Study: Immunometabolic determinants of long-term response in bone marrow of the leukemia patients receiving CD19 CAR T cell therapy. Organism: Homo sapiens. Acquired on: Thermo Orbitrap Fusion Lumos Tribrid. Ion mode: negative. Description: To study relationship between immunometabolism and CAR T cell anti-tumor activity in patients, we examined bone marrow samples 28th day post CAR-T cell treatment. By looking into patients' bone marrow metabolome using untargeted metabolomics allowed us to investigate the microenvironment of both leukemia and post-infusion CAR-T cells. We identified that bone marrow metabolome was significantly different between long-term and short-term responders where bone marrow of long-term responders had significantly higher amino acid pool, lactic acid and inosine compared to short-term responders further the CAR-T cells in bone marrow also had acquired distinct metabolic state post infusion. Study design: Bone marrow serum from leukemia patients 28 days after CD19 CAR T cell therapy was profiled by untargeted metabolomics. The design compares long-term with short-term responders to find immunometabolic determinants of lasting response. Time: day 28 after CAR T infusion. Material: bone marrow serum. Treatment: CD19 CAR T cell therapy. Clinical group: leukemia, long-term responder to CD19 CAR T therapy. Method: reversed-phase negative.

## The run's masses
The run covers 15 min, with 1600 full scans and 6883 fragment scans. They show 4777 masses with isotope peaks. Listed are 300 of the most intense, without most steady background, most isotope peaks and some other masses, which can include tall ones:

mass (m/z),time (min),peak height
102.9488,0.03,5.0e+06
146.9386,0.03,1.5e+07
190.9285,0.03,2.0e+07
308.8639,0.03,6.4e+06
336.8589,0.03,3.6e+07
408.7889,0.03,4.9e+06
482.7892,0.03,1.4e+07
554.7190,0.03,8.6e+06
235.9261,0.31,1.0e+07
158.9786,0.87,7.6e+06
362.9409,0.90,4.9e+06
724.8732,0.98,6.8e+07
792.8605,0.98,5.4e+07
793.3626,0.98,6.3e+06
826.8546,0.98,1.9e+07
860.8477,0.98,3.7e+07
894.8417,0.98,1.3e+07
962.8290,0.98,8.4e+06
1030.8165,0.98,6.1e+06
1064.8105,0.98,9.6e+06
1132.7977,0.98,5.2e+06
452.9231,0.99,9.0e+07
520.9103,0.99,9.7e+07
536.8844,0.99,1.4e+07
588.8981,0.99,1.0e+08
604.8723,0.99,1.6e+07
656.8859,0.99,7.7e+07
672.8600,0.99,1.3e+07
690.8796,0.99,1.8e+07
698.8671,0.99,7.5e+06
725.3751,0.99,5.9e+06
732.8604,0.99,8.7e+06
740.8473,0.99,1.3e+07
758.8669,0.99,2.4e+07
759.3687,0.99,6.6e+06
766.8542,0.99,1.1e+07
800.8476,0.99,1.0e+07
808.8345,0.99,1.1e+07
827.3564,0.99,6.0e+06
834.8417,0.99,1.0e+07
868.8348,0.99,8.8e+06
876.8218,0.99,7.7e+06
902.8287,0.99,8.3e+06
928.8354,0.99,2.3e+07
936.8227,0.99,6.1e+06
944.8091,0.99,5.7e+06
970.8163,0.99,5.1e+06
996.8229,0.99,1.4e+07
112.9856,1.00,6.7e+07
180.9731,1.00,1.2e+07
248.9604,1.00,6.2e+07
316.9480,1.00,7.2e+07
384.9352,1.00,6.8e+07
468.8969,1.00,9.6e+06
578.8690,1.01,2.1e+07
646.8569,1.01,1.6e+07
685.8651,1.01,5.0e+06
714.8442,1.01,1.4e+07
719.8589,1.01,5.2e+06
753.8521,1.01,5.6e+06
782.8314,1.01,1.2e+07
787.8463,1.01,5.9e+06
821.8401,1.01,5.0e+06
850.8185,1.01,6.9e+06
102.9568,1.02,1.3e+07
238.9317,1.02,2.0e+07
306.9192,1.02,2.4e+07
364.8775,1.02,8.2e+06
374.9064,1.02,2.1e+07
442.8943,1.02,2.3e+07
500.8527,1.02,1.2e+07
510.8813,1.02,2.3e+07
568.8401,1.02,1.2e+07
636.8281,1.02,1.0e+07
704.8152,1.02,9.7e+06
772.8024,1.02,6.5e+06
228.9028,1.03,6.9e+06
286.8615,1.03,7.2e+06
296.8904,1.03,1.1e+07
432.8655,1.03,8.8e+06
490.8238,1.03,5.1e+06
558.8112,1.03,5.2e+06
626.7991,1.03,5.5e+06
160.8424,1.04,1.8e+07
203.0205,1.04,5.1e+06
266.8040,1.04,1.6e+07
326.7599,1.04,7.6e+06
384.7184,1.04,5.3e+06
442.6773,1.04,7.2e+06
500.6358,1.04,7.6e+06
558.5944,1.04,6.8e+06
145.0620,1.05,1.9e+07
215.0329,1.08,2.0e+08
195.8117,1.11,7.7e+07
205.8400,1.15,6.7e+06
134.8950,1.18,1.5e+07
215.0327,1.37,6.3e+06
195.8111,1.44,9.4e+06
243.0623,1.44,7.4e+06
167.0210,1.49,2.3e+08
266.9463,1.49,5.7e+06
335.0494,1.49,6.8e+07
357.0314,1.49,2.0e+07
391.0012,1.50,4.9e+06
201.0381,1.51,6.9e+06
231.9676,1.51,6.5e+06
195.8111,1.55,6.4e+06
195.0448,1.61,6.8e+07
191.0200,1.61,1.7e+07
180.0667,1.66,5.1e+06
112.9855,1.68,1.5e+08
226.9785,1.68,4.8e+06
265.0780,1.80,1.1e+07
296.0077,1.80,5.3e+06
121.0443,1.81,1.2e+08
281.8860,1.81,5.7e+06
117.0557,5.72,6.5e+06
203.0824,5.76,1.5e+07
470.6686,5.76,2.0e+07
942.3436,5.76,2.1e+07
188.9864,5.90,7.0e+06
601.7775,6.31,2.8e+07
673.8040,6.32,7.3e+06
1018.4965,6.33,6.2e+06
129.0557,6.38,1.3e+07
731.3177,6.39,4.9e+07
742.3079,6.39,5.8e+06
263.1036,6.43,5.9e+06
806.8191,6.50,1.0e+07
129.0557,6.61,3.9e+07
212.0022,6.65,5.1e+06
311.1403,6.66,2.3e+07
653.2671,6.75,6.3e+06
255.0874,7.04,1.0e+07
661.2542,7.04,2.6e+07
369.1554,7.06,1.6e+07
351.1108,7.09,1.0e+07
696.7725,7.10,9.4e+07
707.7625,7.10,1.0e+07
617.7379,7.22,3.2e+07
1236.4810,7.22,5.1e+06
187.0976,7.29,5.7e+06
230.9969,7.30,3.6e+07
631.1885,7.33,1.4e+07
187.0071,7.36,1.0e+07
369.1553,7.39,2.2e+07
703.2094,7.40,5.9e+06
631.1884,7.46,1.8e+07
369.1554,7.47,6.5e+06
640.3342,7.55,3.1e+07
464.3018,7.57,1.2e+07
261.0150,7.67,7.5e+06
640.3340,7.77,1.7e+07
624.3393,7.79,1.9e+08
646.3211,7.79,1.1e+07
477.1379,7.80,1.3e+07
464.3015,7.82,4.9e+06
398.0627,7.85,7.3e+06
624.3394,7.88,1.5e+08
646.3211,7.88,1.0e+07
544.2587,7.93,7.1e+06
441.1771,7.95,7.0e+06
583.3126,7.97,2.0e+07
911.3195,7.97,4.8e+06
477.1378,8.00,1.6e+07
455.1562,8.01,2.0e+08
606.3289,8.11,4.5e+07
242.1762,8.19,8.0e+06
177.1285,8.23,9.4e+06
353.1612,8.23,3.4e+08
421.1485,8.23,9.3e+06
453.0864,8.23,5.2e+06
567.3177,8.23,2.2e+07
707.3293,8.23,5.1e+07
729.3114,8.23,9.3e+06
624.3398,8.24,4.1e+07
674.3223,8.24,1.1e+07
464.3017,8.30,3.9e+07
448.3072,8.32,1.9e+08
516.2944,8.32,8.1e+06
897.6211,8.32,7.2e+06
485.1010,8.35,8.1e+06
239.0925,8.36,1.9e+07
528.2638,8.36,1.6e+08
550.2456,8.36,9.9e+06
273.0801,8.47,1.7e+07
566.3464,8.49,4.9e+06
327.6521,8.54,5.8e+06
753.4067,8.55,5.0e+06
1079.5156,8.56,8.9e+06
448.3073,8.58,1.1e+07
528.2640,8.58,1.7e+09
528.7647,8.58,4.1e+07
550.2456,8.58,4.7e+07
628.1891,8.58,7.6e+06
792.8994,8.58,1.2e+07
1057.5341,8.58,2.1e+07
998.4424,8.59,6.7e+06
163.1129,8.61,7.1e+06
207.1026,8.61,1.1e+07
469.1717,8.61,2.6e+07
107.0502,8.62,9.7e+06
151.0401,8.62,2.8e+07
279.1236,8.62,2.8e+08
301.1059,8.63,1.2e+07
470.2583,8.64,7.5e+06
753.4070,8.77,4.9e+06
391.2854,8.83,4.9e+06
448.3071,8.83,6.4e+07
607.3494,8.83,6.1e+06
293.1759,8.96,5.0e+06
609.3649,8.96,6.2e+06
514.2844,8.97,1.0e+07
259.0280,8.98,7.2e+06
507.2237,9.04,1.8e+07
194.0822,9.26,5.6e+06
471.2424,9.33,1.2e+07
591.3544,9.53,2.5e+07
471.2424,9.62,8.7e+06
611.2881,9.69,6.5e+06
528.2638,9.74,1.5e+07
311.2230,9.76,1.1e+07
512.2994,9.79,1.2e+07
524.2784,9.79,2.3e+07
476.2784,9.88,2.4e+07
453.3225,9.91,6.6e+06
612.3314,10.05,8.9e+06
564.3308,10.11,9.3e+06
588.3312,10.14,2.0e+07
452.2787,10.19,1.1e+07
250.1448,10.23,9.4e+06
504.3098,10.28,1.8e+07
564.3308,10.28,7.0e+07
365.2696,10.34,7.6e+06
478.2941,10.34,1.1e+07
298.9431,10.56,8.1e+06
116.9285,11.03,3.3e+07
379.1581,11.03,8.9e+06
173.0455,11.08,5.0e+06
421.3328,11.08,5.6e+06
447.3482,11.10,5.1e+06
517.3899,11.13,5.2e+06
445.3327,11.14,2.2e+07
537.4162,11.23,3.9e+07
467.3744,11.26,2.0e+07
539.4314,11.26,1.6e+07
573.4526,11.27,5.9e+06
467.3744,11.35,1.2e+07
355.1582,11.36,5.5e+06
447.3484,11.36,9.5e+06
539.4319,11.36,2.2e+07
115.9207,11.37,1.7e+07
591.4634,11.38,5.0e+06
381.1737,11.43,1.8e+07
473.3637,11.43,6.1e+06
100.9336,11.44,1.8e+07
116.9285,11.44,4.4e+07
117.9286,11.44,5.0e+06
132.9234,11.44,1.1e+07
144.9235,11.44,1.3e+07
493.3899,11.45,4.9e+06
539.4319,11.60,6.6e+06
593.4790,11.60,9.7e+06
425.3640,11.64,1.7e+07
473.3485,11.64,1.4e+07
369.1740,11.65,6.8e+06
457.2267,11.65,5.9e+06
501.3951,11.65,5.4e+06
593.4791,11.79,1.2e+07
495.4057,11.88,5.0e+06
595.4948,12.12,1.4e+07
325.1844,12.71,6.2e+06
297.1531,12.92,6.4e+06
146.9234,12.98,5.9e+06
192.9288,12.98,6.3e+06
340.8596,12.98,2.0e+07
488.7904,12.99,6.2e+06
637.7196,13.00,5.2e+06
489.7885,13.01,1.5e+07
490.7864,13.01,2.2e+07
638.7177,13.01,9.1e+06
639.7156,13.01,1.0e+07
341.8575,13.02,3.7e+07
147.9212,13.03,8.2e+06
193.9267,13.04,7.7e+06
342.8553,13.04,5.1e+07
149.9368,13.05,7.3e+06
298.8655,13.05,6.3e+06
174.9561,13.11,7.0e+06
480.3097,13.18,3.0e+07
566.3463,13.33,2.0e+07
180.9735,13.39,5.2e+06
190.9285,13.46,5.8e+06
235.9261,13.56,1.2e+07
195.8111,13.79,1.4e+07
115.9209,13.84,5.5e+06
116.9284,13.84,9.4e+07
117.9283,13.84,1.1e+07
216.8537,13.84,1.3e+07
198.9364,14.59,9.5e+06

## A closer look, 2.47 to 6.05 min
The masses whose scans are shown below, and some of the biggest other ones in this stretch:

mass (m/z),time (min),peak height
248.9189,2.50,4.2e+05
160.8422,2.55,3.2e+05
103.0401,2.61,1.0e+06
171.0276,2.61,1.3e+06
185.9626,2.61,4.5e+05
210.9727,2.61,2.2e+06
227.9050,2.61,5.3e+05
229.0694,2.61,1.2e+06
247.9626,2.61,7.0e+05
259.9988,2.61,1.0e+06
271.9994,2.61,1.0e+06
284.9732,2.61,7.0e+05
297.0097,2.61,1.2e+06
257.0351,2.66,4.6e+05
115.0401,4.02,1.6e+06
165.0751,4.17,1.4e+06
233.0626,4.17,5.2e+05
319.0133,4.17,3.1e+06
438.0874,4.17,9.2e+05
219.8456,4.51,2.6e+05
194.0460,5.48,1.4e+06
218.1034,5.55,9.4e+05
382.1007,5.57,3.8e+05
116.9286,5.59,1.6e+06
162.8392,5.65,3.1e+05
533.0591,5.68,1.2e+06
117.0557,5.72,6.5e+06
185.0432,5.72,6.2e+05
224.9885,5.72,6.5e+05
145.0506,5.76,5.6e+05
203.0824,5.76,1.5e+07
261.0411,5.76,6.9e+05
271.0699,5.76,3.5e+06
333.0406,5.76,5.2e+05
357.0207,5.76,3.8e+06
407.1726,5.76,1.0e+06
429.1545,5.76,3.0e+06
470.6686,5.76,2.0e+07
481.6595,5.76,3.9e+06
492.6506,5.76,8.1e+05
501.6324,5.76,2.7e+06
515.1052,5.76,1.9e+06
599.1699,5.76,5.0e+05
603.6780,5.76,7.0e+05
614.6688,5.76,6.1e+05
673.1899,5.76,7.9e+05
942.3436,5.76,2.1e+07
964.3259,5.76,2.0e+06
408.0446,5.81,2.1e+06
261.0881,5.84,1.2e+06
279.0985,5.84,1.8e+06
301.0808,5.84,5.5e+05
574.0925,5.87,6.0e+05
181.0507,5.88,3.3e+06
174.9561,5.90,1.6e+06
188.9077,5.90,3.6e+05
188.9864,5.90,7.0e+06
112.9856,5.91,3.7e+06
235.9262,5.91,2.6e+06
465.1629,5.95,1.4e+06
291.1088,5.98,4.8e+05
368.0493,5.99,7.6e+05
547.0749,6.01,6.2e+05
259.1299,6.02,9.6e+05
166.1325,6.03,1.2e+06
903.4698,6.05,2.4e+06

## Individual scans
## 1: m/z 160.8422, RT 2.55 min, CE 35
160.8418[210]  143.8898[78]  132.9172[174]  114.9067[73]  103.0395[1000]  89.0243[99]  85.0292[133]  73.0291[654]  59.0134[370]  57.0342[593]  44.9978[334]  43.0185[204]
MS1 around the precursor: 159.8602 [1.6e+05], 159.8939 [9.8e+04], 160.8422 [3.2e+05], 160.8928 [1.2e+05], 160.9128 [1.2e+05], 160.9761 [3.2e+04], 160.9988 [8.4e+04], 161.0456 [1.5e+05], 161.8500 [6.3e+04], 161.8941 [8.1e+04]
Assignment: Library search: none. Formula: undetermined. The spectrum may be mixed.

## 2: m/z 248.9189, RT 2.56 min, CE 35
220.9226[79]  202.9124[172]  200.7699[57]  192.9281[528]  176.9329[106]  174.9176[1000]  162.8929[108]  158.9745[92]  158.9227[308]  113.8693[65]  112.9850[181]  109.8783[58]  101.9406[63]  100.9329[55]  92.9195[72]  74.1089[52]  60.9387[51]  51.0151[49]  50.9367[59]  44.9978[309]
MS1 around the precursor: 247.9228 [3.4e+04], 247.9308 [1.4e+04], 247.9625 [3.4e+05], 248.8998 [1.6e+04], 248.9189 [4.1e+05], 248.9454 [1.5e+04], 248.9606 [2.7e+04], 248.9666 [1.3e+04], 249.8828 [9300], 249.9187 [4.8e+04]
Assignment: Likely inorganic or metal-containing ion.

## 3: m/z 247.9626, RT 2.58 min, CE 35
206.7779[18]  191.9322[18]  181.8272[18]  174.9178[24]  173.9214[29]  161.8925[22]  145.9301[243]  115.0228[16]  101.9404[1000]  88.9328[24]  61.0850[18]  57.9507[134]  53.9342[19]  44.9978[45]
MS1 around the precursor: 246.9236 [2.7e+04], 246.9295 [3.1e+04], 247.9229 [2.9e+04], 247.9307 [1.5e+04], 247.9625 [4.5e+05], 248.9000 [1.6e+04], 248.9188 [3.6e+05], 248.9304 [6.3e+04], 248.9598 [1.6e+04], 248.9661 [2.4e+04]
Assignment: Likely inorganic or metal-containing ion.

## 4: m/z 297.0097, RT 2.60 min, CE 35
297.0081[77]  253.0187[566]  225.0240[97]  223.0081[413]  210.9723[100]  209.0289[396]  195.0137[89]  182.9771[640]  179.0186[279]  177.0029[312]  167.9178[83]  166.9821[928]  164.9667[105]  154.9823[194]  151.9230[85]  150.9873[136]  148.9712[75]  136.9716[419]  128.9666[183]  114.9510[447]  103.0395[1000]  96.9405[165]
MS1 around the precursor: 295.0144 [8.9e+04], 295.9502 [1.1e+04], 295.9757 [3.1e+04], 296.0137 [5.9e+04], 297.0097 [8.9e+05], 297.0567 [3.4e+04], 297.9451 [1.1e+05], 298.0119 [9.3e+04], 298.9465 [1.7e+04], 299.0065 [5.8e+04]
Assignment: Level 4: C8H10O12 | [M-H]-.
Fragment ions: 103.0395 C4H7O3-; 177.0029 C5H5O7-; 179.0186 C5H7O7-; 195.0137 C5H7O8-; 209.0289 C6H9O8- loss of C2O4; 223.0081 C6H7O9- loss of C2H2O3; 225.0240 C6H9O9- loss of C2O3; 253.0187 C7H9O10- loss of CO2; 297.0081 C8H9O12- precursor

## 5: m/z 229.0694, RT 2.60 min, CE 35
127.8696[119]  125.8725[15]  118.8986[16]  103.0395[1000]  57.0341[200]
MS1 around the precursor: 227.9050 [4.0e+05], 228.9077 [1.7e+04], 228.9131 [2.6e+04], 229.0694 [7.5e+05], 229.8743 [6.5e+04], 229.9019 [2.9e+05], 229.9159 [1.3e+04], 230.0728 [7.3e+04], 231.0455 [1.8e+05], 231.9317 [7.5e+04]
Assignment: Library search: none. Formula: undetermined.

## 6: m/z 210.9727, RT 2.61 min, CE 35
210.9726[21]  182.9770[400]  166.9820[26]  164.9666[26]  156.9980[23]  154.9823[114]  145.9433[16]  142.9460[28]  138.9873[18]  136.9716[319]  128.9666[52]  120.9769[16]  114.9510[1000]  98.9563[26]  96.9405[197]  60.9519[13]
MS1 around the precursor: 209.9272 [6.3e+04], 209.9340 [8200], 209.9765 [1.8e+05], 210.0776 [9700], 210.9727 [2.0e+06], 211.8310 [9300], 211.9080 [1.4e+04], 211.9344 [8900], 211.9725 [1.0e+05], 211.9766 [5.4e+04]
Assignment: Likely inorganic or metal-containing ion.

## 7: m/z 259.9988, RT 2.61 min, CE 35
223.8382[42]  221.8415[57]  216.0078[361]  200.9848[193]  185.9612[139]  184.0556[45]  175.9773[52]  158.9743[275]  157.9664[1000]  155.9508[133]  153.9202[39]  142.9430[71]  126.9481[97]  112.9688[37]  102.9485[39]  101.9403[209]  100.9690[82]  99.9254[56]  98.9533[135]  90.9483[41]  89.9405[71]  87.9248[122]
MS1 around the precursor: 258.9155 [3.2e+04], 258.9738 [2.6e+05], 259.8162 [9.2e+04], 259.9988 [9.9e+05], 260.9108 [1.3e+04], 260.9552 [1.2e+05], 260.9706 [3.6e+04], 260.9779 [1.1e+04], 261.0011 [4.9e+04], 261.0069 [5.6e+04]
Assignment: Likely inorganic or metal-containing ion.

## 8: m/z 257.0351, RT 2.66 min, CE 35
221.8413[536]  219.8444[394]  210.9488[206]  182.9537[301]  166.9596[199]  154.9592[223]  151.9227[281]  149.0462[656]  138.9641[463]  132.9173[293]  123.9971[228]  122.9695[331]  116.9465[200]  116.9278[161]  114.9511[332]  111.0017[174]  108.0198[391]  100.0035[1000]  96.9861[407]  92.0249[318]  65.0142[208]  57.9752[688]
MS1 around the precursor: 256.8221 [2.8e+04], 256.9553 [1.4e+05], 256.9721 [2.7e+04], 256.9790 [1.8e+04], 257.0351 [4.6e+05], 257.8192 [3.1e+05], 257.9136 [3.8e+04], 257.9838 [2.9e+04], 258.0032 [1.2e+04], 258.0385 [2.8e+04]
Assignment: Ion C8H9N4O4S-, likely [M-H]- of C8H10N4O4S; structure open. Class: Carboxylic acids and derivatives.
Fragment ions: 57.9752 CNS-; 65.0142 C3HN2-; 92.0249 C4H2N3-; 96.9861 C3HN2S-; 100.0035 C3H2NO3-; 108.0198 C4H2N3O-; 111.0017 C4H3N2S-; 123.9971 C4H2N3S-; 149.0462 C6H5N4O-
Candidates for C8H10N4O4S [M-H]-, with the chance of each: CON=C(C(=O)NCC(=O)O)c1csc(N)n1 (in silico) (0.15); not listed (0.85)

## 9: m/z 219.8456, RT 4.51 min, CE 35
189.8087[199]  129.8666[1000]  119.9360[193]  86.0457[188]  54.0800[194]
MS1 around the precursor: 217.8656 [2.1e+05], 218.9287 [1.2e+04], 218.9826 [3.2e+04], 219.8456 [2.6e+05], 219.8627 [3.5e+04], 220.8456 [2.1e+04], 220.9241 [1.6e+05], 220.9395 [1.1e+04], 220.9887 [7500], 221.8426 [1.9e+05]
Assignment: Likely inorganic or metal-containing ion.

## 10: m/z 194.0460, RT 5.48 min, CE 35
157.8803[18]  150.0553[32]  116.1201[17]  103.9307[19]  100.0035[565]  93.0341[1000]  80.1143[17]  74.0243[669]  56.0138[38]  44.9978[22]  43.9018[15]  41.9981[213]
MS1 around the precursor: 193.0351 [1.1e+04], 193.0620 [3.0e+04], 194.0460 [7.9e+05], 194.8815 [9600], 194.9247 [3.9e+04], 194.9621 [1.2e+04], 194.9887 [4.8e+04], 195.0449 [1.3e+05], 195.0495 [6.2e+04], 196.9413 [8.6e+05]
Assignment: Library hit: 4-Hydroxyhippuric acid; C9H9NO4; [M-H]-; OC(=O)CNC(=O)c1ccc(O)cc1. (Benzenoids / Benzene and substituted derivatives).
Fragment ions: 41.9981 CNO- cyanate; 56.0138 C2H2NO-; 74.0243 C2H4NO2- glycinate; 93.0341 C6H5O- (*c1ccc(O)cc1); 100.0035 C3H2NO3- loss of C6H6O; 150.0553 C8H8NO2- loss of CO2

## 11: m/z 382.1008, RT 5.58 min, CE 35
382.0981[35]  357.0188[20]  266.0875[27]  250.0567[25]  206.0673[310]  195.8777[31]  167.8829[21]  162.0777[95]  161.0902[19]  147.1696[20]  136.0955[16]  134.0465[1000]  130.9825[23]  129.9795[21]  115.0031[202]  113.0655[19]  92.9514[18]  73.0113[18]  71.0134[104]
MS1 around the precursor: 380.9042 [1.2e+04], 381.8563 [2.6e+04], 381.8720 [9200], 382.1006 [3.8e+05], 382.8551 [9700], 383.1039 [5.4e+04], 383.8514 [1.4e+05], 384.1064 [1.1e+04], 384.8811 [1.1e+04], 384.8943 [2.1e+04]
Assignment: Putatively S-N6-succinyladenosine (C14H17N5O8, [M-H]-): O=C(O)CC(Nc1ncnc2c1ncn2C1OC(CO)C(O)C1O)C(=O)O.
Fragment ions: 71.0134 C3H3O2-; 115.0031 C4H3O4- (*C(CC(=O)O)C(=O)O); 134.0465 C5H4N5- deprotonated adenine; 162.0777 C7H8N5-; 206.0673 C8H8N5O2-; 250.0567 C9H8N5O4- (*n1cnc2c(NC(CC(=O)O)C(=O)O)ncnc21); 382.0981 C14H16N5O8- precursor

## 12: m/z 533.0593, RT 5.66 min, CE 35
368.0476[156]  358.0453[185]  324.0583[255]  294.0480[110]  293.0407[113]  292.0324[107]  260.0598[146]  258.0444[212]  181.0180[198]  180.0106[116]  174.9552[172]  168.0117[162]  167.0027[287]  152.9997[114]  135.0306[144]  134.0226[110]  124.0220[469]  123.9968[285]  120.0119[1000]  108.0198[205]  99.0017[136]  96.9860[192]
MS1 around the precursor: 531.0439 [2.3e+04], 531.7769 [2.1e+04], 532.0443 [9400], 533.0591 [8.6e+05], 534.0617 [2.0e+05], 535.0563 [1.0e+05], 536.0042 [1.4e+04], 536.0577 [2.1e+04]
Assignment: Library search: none. Candidate ion formulas, none certain: C25H17N4O6S2-, score 0.10.

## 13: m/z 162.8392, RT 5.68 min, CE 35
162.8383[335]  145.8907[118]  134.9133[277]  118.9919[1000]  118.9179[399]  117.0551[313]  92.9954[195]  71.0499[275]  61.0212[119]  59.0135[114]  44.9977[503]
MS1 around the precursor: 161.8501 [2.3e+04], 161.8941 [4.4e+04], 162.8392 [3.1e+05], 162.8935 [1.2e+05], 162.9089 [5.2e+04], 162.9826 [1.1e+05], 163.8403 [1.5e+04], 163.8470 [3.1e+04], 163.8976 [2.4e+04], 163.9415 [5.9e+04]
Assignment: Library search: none. Formula: undetermined. The spectrum may be mixed.

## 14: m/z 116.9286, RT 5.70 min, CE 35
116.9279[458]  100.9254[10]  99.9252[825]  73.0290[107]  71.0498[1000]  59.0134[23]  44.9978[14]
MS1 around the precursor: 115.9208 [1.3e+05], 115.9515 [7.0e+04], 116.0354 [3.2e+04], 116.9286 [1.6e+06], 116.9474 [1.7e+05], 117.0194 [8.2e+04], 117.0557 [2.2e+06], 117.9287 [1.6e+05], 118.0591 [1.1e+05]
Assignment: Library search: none. Formula: undetermined. The spectrum may be mixed.

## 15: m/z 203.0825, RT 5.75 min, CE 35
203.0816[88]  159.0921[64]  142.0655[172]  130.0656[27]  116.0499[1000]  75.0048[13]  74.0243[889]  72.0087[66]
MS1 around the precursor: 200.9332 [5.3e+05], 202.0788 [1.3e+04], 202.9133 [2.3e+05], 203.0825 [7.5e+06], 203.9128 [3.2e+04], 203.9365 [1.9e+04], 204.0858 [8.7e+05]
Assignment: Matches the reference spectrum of Tryptophan. Formula C11H12N2O2, ion [M-H]-, structure NC(Cc1c[nH]c2ccccc12)C(=O)O. Class: Indoles and derivatives.
Fragment ions: 72.0087 C2H2NO2-; 74.0243 C2H4NO2- glycinate; 116.0499 C8H6N- (*c1c[nH]c2ccccc12); 142.0655 C10H8N- loss of CH3NO2; 159.0921 C10H11N2- loss of CO2; 203.0816 C11H11N2O2- precursor

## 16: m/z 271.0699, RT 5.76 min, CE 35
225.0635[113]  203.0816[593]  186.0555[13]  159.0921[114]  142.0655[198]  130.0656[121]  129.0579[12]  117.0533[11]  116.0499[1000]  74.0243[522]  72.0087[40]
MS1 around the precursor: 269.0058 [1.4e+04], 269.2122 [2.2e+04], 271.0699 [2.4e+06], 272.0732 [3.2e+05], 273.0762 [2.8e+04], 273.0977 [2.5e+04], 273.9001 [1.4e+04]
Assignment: Appears at about the same time as scan 15, and together they fit one molecule, C11H12N2O2, as [M-H]- there and [M-H+HCOONa]- here. The ion is then C12H12N2NaO4-.
Fragment ions: 74.0243 C2H4NO2-; 116.0499 C8H6N-; 130.0656 C9H8N-; 142.0655 C10H8N-; 159.0921 C10H11N2-; 203.0816 C11H11N2O2- loss of CHNaO2; 225.0635 C11H10N2NaO2- loss of CH2O2

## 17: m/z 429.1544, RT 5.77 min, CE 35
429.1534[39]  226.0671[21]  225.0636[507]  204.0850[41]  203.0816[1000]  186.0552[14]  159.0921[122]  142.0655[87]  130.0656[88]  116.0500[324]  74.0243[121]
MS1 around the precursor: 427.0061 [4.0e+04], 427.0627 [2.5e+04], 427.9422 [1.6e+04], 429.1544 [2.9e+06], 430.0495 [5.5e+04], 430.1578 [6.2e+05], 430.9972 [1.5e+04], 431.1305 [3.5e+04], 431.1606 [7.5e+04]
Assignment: Comes out with scan 15, and the two masses fit one molecule, C11H12N2O2, as [M-H]- there and [2M+Na-2H]- here. That would make the ion C22H22N4NaO4-.
Fragment ions: 74.0243 C2H4NO2-; 116.0500 C8H6N-; 130.0656 C9H8N-; 142.0655 C10H8N-; 159.0921 C10H11N2-; 203.0816 C11H11N2O2-; 225.0636 C11H10N2NaO2-; 429.1534 C22H22N4NaO4- precursor

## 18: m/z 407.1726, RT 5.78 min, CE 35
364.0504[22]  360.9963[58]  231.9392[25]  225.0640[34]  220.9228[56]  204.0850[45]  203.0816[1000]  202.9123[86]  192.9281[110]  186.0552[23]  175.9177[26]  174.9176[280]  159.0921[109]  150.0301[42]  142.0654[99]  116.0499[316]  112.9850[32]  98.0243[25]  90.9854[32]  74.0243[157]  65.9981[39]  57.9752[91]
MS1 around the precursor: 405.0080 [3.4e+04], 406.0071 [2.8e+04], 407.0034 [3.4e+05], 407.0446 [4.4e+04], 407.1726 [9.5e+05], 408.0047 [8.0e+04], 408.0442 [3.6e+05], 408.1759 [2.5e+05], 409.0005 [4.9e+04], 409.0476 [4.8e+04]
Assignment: Comes out with scan 15, and the two masses fit one molecule, C11H12N2O2, as [M-H]- there and [2M-H]- here. So this ion is probably C22H23N4O4-.
Fragment ions: 74.0243 C2H4NO2-; 116.0499 C8H6N-; 142.0654 C10H8N-; 150.0301 C6H4N3O2-; 159.0921 C10H11N2-; 203.0816 C11H11N2O2-

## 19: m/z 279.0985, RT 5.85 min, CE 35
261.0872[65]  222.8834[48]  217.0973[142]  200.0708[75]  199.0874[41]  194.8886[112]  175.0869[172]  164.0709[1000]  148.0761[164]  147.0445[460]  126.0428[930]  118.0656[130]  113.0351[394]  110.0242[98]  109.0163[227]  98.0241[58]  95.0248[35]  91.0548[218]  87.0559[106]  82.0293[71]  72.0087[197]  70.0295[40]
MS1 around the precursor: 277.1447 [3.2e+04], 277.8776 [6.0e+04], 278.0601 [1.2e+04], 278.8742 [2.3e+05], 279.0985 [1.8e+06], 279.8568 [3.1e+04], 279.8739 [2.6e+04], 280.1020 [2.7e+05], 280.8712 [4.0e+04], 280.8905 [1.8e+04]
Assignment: Putatively Asp-Phe (C13H16N2O5, [M-H]-): NC(CC(=O)O)C(O)=NC(Cc1ccccc1)C(=O)O. Belongs to Carboxylic acids and derivatives.
Fragment ions: 72.0087 C2H2NO2-; 82.0293 C4H4NO-; 87.0559 C3H7N2O-; 91.0548 C7H7- (*Cc1ccccc1); 95.0248 C4H3N2O-; 98.0241 C4H4NO2-; 109.0163 C5H3NO2-•; 110.0242 C5H4NO2-; 113.0351 C4H5N2O2-; 118.0656 C8H8N-; 126.0428 C5H6N2O2-•; 147.0445 C9H7O2- (*C(Cc1ccccc1)C(=O)O); 148.0761 C9H10NO-; 164.0709 C9H10NO2-; 175.0869 C10H11N2O-; 199.0874 C12H11N2O- loss of CH4O4; 200.0708 C12H10NO2- loss of CH5NO3; 217.0973 C12H13N2O2- loss of CH2O3; 261.0872 C13H13N2O4- loss of H2O

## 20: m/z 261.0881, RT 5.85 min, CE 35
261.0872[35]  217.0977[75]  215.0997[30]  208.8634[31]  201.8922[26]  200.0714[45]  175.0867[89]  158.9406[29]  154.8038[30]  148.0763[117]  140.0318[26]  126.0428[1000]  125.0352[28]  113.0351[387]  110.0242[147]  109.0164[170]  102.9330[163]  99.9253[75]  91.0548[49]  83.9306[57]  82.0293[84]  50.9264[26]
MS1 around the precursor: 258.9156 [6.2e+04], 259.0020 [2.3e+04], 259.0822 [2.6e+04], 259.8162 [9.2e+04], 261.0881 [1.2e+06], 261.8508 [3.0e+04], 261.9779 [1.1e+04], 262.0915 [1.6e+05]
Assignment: Comes out with scan 19, and the two masses fit one molecule, C13H16N2O5, as [M-H]- there and [M-H-H2O]- here. The ion is then C13H13N2O4-.
Fragment ions: 82.0293 C4H4NO-; 91.0548 C7H7-; 109.0164 C5H3NO2-•; 110.0242 C5H4NO2-; 113.0351 C4H5N2O2-; 126.0428 C5H6N2O2-•; 148.0763 C9H10NO-; 175.0867 C10H11N2O- loss of C3H2O3; 200.0714 C12H10NO2- loss of CH3NO2; 217.0977 C12H13N2O2- loss of CO2; 261.0872 C13H13N2O4- precursor
Candidates for C13H14N2O4 [M-H]-, with the chance of each: O=C(O)CC1NC(=O)C(Cc2ccccc2)NC1=O (0.31); 2-(3-amino-2,5-dioxopyrrolidin-1-yl)-3-phenylpropanoic acid, NC1CC(=O)N(C(Cc2ccccc2)C(=O)O)C1=O (0.12); not listed (0.57)

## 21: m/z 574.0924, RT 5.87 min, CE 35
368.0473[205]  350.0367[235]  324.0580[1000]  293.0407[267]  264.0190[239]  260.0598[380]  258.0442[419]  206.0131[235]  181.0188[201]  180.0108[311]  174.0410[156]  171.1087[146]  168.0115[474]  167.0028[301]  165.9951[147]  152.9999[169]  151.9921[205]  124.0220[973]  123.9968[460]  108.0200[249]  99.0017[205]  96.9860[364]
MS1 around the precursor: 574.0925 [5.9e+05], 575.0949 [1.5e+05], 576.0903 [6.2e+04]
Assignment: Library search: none. Formula: undetermined.

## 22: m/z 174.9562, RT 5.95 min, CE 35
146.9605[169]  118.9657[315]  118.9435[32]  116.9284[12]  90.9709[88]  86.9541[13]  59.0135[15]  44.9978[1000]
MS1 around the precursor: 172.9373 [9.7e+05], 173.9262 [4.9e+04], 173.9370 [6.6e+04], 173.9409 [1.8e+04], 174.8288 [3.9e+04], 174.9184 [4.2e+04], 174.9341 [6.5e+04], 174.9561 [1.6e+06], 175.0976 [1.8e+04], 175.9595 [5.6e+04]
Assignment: Likely inorganic or metal-containing ion.

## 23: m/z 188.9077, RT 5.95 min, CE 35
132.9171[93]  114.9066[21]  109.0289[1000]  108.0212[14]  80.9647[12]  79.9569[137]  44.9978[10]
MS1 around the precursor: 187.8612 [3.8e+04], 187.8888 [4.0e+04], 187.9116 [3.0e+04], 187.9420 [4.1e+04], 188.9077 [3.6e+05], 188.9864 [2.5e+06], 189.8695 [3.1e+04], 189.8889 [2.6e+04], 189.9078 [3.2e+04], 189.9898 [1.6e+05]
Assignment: Likely inorganic or metal-containing ion. This scan alone may not settle the call. The spectrum may be mixed.

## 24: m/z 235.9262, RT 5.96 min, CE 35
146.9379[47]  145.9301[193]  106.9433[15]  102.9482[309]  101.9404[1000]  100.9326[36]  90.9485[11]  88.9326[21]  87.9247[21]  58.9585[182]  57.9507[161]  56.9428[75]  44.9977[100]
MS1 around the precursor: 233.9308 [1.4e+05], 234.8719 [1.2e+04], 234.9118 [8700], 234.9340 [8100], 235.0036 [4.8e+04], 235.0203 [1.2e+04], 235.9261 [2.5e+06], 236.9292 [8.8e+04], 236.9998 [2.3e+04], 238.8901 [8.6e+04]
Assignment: Likely inorganic or metal-containing ion.

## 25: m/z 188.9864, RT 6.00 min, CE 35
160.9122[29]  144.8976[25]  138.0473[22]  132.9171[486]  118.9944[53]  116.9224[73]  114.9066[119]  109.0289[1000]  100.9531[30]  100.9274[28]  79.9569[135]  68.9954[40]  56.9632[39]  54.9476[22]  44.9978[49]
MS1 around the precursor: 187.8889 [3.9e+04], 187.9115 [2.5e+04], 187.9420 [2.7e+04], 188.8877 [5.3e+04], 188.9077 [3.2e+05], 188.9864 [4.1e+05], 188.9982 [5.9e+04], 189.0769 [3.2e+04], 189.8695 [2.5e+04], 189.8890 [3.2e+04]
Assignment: Ion C6H5O5S-, likely [M-H]- of C6H6O5S; structure open. This scan alone may not settle the call. The spectrum may be mixed.
Fragment ions: 44.9978 CHO2-; 109.0289 C6H5O2- loss of SO3
Candidates for C6H6O5S [M-H]-, with the chance of each: Pyrocatechol sulfate, O=S(=O)(O)Oc1ccccc1O (0.23); Quinol sulfate, O=S(=O)(O)Oc1ccc(O)cc1 (0.11); resorcinol sulfate, O=S(=O)(O)Oc1cccc(O)c1 (0.03); not listed (0.63)

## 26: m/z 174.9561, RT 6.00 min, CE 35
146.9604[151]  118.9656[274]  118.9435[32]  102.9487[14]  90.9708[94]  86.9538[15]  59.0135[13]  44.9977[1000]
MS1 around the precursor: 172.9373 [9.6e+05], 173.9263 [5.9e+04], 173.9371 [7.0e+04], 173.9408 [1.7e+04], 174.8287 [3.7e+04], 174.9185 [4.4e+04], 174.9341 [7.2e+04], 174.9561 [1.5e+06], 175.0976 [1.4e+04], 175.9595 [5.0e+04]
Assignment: Likely inorganic or metal-containing ion.

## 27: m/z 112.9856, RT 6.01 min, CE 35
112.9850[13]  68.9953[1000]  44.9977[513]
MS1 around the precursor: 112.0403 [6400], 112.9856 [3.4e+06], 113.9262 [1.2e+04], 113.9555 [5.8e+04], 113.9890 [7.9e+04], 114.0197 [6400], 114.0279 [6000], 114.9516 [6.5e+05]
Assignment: Likely Trifluoroacetic acid, O=C(O)C(F)(F)F (C2HF3O2, [M-H]-). Class: Carboxylic acids and derivatives.
Fragment ions: 68.9953 CF3- loss of CO2; 112.9850 C2F3O2- precursor
Candidates for C2HF3O2 [M-H]-, with the chance of each: Trifluoroacetic acid, O=C(O)C(F)(F)F (0.81); not listed (0.19)

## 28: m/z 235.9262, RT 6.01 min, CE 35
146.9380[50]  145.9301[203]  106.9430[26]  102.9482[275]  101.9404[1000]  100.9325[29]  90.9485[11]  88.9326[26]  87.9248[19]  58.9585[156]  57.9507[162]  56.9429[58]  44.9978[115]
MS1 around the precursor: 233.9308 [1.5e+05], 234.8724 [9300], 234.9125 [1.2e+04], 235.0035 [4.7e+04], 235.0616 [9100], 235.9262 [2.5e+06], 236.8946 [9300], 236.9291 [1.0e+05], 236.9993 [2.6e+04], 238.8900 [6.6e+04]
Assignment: Likely inorganic or metal-containing ion.

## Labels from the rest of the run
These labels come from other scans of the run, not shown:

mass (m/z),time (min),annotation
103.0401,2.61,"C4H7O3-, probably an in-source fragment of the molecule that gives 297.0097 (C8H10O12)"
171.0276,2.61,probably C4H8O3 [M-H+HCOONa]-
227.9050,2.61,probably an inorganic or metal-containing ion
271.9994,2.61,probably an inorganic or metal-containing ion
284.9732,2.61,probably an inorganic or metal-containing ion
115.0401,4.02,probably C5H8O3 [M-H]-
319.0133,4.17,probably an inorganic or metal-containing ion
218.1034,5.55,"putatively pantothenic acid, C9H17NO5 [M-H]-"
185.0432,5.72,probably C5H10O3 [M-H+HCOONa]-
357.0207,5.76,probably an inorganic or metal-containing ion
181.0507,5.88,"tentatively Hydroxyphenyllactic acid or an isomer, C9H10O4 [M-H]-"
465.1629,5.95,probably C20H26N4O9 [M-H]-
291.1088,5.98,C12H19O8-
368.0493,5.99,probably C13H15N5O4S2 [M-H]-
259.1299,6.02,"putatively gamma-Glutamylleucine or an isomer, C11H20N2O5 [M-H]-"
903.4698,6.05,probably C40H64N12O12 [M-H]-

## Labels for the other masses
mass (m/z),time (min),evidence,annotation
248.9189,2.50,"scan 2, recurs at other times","probably an inorganic or metal-containing ion (perhaps background, or a peak's tail)"
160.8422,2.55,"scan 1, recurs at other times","no label (perhaps background, or a peak's tail)"
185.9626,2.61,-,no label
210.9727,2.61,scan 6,probably an inorganic or metal-containing ion
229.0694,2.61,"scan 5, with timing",probably [2M+Na-2H]- of the molecule that gives 171.0276 (C4H8O3)
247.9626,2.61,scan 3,probably an inorganic or metal-containing ion
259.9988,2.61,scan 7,probably an inorganic or metal-containing ion
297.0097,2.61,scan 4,probably C8H10O12 [M-H]-
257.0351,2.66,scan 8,probably C8H10N4O4S [M-H]-
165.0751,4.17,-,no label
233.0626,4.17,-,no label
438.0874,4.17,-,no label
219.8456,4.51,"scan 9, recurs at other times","probably an inorganic or metal-containing ion (perhaps background, or a peak's tail)"
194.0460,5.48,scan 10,"putatively 4-Hydroxyhippuric acid, C9H9NO4 [M-H]-"
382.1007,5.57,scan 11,"putatively S-N6-succinyladenosine, C14H17N5O8 [M-H]-"
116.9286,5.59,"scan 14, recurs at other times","no label (perhaps background, or a peak's tail)"
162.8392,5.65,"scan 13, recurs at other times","no label (perhaps background, or a peak's tail)"
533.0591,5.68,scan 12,no label
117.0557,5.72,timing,probably [M-H]- of the molecule that gives 185.0432 (C5H10O3)
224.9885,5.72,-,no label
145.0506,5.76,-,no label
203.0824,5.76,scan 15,"putatively Tryptophan, C11H12N2O2 [M-H]-"
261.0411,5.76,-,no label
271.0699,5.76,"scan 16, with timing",probably [M-H+HCOONa]- of the molecule that gives 203.0824 (putatively Tryptophan)
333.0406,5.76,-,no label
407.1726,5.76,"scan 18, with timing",probably [2M-H]- of the molecule that gives 203.0824 (putatively Tryptophan)
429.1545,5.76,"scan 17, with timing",probably [2M+Na-2H]- of the molecule that gives 203.0824 (putatively Tryptophan)
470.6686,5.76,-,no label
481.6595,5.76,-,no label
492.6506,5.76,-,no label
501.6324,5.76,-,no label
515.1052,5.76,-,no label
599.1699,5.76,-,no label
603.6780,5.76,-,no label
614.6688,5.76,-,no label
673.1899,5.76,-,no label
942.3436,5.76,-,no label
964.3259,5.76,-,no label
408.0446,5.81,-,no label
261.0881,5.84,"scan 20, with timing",probably [M-H-H2O]- of the molecule that gives 279.0985 (putatively Asp-Phe)
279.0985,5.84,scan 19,"putatively Asp-Phe, C13H16N2O5 [M-H]-"
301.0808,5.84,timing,probably [M+Na-2H]- of the molecule that gives 279.0985 (putatively Asp-Phe)
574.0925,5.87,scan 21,no label
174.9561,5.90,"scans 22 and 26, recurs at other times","probably an inorganic or metal-containing ion (perhaps background, or a peak's tail)"
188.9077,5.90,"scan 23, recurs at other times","probably an inorganic or metal-containing ion (perhaps background, or a peak's tail)"
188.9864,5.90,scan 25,probably C6H6O5S [M-H]- (the spectrum may be mixed)
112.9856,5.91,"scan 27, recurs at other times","likely Trifluoroacetic acid, C2HF3O2 [M-H]-, usually a lab contaminant (perhaps background, or a peak's tail)"
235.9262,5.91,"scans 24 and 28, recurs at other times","probably an inorganic or metal-containing ion (perhaps background, or a peak's tail)"
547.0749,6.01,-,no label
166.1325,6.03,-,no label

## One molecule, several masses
- At 2.61 min, 2 masses probably come from one molecule, C8H10O12: 297.0097 [M-H]- and 103.0401 fragment.
- At 2.61 min, 2 masses probably come from one molecule, C4H8O3: 171.0276 [M-H+HCOONa]- and 229.0694 [2M+Na-2H]-.
- At 5.72 min, 2 masses probably come from one molecule, C5H10O3: 185.0432 [M-H+HCOONa]- and 117.0557 [M-H]-.
- At 5.76 min, 4 masses probably come from one molecule, putatively Tryptophan (C11H12N2O2): 203.0824 [M-H]-, 271.0699 [M-H+HCOONa]-, 407.1726 [2M-H]- and 429.1545 [2M+Na-2H]-.
- At 5.84 min, 3 masses probably come from one molecule, putatively Asp-Phe (C13H16N2O5): 279.0985 [M-H]-, 301.0808 [M+Na-2H]- and 261.0881 [M-H-H2O]-.